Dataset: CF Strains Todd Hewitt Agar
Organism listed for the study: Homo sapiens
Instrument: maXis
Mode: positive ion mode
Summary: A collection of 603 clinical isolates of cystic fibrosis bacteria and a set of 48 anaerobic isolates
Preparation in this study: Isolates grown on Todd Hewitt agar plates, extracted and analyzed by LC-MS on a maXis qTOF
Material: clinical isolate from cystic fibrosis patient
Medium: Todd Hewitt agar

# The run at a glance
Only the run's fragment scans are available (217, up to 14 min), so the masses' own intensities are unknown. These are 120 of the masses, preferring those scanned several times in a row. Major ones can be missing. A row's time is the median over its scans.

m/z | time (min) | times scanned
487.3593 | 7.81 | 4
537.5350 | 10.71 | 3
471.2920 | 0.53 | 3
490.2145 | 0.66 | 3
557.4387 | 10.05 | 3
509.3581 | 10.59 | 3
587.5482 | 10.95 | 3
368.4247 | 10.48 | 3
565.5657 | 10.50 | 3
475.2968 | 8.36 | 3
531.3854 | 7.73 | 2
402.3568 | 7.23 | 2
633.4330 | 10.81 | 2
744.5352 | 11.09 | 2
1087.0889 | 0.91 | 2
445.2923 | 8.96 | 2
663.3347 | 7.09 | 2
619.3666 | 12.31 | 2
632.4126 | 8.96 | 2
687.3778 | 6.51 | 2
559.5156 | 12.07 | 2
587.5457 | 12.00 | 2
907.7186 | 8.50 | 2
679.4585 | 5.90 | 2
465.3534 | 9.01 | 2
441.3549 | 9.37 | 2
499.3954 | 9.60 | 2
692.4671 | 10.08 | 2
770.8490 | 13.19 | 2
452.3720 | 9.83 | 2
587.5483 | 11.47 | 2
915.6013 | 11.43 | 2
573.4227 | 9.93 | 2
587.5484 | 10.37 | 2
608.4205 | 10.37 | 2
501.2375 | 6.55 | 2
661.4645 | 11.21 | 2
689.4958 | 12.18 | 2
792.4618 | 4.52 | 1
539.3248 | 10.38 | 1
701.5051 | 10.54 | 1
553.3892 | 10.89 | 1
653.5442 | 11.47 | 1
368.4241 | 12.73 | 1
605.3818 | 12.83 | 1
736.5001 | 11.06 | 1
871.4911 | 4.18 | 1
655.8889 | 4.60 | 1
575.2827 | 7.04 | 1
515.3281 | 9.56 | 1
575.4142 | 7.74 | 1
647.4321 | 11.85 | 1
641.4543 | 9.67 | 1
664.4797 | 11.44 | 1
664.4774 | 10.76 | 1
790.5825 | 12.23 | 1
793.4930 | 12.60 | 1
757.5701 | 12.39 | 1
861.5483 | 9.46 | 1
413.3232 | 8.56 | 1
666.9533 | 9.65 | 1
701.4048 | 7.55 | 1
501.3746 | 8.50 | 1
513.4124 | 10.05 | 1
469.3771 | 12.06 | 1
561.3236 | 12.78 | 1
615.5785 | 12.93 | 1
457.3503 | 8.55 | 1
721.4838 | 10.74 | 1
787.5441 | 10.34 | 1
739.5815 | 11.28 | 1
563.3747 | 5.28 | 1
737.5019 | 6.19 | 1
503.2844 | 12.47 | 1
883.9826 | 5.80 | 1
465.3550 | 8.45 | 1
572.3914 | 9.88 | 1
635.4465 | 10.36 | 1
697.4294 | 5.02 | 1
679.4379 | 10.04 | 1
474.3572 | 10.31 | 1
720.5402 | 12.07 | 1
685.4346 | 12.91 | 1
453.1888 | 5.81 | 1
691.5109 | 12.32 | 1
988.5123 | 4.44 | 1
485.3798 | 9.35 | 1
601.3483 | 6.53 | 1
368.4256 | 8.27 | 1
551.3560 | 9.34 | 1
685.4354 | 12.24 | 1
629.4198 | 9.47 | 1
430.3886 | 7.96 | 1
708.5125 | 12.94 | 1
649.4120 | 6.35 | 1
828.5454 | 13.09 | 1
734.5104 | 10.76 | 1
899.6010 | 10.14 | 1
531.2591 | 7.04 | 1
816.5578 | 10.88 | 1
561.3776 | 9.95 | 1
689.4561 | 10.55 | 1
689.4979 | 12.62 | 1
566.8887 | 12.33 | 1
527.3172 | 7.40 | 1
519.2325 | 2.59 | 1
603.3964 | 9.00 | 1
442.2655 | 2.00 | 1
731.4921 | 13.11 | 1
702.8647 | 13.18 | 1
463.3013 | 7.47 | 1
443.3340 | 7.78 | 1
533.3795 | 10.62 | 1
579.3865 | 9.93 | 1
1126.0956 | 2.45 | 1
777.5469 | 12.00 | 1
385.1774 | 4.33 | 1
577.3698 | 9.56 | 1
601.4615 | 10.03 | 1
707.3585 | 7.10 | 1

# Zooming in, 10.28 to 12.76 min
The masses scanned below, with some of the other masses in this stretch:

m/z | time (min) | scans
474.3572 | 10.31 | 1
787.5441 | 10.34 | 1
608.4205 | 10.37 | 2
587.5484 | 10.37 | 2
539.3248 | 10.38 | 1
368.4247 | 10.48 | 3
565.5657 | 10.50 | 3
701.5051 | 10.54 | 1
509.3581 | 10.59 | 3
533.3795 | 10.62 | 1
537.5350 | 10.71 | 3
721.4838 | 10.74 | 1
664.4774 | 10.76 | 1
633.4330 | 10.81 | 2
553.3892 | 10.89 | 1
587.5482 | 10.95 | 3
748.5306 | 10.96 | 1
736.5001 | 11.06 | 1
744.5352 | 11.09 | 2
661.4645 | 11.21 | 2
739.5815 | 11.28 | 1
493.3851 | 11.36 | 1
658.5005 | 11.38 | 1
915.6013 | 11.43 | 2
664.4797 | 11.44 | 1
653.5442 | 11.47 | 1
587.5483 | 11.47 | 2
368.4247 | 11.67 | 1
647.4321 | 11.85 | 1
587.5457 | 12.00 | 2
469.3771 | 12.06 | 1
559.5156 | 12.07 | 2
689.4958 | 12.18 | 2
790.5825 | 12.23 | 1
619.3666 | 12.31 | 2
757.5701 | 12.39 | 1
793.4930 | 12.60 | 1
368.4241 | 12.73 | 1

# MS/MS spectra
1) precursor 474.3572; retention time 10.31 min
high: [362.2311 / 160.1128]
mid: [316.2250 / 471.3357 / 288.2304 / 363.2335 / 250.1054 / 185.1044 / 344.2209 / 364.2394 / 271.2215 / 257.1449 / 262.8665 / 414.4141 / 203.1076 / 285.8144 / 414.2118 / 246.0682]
Ion formula probably C29H48NO4+. (p = 0.83).
Peaks: m/z 362.2311 C21H32NO4+ (C8H16 lost); m/z 344.2209 C21H30NO3+ (C8H18O lost); m/z 316.2250 C20H30NO2+ (C9H18O2 lost); m/z 288.2304 C19H30NO+ (C10H18O3 lost); m/z 250.1054 C13H16NO4+; m/z 203.1076 C13H15O2+; m/z 160.1128 C11H14N+

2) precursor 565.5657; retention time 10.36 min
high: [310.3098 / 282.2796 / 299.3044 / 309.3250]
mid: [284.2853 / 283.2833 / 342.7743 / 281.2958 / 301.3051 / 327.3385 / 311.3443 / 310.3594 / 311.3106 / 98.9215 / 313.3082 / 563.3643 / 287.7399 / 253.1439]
Ion formula probably C36H73N2O2+. (p = 0.58).
Peaks: m/z 327.3385 C20H43N2O+; m/z 313.3082 C20H41O2+; m/z 310.3098 C20H40NO+; m/z 309.3250 C20H41N2+; m/z 299.3044 C18H39N2O+; m/z 282.2796 C18H36NO+; m/z 281.2958 C18H37N2+
Structure candidates for C36H72N2O2 [M+H]+, most likely first: N-[2-(hexadecanoylamino)ethyl]octadecanamide, CCCCCCCCCCCCCCCCCC(=O)NCCNC(=O)CCCCCCCCCCCCCCC 38%; N-[4-(hexadecanoylamino)butyl]hexadecanamide, CCCCCCCCCCCCCCCC(=O)NCCCCNC(=O)CCCCCCCCCCCCCCC 4%; none of these 58%

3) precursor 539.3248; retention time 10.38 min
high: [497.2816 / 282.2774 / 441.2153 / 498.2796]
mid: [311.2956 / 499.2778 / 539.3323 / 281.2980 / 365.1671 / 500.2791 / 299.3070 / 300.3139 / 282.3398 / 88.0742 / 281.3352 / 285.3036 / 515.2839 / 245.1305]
Ion formula C31H49NaO4P+; adduct and structure open. This ion alone may not settle the call.

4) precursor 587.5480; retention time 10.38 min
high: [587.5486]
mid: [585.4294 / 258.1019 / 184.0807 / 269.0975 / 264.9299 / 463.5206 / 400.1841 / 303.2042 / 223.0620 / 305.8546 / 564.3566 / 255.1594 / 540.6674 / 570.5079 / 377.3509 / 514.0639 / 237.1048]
Ion formula probably C36H72N2NaO2+. This ion alone may not settle the call.

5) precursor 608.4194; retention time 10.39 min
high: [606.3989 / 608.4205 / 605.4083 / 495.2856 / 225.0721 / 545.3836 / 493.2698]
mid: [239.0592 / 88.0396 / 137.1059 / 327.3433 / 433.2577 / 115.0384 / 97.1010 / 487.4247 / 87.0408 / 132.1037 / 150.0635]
By mass alone: 115.0384 C5H7O3+, 97.1010 C7H13+, 88.0396 C3H6NO2+. No confident formula. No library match.

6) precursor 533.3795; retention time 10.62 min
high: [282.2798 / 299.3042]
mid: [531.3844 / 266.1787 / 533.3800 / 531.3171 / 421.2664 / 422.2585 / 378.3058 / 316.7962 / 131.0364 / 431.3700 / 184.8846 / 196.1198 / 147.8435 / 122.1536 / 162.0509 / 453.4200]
Mass differences fit SO3 to 453.4200. No confident formula. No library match.

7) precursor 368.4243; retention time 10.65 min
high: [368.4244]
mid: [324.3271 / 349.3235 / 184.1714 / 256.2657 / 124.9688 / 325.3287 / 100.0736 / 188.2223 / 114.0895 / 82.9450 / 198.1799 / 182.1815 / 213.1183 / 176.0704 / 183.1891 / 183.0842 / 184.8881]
Ion formula probably C25H54N+. This scan alone may not settle the call. Some main peaks are unassigned, so the spectrum may be mixed.

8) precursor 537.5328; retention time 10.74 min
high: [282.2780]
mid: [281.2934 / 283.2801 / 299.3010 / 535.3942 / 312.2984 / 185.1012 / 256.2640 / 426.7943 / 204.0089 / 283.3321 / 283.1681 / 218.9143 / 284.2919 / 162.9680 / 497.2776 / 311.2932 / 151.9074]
Likely formula C34H68N2O2 ([M+H]+, ion C34H69N2O2+). This scan alone may not settle the call. (p = 0.74).
Peaks: m/z 311.2932 C20H39O2+; m/z 284.2919 C18H38NO+; m/z 282.2780 C18H36NO+; m/z 281.2934 C18H37N2+; m/z 256.2640 C16H34NO+
Structure candidates for C34H68N2O2 [M+H]+, most likely first: N-[2-(hexadecanoylamino)ethyl]hexadecanamide, CCCCCCCCCCCCCCCC(=O)NCCNC(=O)CCCCCCCCCCCCCCC 22%; 2-hexyl-N-[2-(2-hexyldecanoylamino)ethyl]decanamide, CCCCCCCCC(CCCCCC)C(=O)NCCNC(=O)C(CCCCCC)CCCCCCCC 3%; none of these 75%

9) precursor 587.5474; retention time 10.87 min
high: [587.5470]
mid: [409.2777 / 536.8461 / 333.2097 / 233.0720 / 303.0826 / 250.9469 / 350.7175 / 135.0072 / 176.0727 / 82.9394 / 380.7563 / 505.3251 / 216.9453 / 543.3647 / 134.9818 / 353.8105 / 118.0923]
Ion formula probably C36H72N2NaO2+. This ion alone may not settle the call.

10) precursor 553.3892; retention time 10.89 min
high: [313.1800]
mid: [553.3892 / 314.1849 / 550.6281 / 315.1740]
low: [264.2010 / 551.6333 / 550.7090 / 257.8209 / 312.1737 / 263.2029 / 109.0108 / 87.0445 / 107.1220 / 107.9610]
Ion formula probably C30H58NaO5S+. (p = 0.71).
Structure candidates for C30H58O5S [M+Na]+, most likely first: Didodecyl 3,3'-sulphinylbispropionate, CCCCCCCCCCCCOC(=O)CC[S+]([O-])CCC(=O)OCCCCCCCCCCCC 37%; none of these 63%

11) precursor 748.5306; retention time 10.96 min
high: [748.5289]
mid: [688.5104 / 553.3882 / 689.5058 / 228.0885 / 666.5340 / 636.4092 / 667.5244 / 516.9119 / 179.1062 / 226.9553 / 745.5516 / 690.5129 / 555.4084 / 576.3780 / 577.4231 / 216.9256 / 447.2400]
Ion formula probably C41H75NNaO9+. This ion alone may not settle the call. (p = 0.65).
Peaks: m/z 748.5289 C41H75NNaO9+ (precursor); m/z 688.5104 C39H71NNaO7+ (C2H4O2 lost); m/z 636.4092 C33H59NNaO9+ (C8H16 lost); m/z 577.4231 C38H57O4+; m/z 179.1062 C11H15O2+

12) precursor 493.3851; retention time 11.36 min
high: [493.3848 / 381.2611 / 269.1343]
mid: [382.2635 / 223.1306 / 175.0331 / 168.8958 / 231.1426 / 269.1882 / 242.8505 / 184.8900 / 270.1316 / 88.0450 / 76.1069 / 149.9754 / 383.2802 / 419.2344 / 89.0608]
Likely formula C28H54O5 ([M+Na]+, ion C28H54NaO5+). This scan alone may not settle the call. (p = 0.77).
Peaks: m/z 493.3848 C28H54NaO5+ (precursor); m/z 381.2611 C20H38NaO5+ (C8H16 lost); m/z 269.1343 C12H22NaO5+
Structure candidates for C28H54O5 [M+Na]+, most likely first: 2-ethylhexyl 6-[6-(2-ethylhexoxy)-6-oxohexoxy]hexanoate, CCCCC(CC)COC(=O)CCCCCOCCCCCC(=O)OCC(CC)CCCC 17%; none of these 83%

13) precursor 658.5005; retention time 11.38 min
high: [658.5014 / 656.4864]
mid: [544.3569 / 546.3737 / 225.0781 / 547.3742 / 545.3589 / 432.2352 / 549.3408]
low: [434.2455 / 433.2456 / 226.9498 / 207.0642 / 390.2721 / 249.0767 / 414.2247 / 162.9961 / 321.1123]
Candidate ion formulas, none certain: C40H68NO6+ 0.11. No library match.

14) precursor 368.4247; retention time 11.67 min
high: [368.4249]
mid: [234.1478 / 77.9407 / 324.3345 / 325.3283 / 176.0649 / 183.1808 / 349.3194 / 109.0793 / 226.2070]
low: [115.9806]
Ion formula probably C25H54N+.

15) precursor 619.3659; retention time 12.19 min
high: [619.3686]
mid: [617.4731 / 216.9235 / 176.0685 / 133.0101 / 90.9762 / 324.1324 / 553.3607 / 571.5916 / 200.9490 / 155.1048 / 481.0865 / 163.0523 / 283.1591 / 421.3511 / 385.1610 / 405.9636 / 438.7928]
No confident formula. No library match.

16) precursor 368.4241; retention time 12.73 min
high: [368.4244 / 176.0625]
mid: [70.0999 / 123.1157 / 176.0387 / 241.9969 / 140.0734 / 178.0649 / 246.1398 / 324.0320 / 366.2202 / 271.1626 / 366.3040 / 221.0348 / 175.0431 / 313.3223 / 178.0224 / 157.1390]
Ion formula probably C25H54N+. This scan alone may not settle the call. Some main peaks are unassigned, so the spectrum may be mixed.

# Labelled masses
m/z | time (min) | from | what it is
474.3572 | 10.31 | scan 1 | tentatively C29H48NO4+
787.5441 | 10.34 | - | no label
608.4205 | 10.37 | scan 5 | no label
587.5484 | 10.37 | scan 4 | tentatively C36H72N2NaO2+
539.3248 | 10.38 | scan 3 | probably C31H49NaO4P+
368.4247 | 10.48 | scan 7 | tentatively C25H54N+ (the spectrum may be mixed)
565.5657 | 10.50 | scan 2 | tentatively C36H73N2O2+
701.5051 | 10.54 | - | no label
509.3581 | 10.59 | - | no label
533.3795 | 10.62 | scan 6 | no label
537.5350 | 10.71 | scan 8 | probably C34H68N2O2 [M+H]+
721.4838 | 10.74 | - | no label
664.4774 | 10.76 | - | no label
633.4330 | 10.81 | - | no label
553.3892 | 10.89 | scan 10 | tentatively C30H58NaO5S+
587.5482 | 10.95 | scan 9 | tentatively C36H72N2NaO2+
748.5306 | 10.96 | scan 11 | tentatively C41H75NNaO9+
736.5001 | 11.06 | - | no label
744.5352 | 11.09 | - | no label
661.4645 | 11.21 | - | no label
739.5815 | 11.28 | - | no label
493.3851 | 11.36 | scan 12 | probably C28H54O5 [M+Na]+
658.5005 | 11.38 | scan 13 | no label
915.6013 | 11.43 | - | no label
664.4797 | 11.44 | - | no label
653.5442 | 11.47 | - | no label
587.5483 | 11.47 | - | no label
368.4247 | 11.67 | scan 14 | tentatively C25H54N+
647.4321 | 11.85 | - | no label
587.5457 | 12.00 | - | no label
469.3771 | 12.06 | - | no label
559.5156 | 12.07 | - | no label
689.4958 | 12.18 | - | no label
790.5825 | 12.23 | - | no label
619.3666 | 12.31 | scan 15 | no label
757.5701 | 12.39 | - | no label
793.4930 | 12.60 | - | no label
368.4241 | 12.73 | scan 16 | tentatively C25H54N+ (the spectrum may be mixed)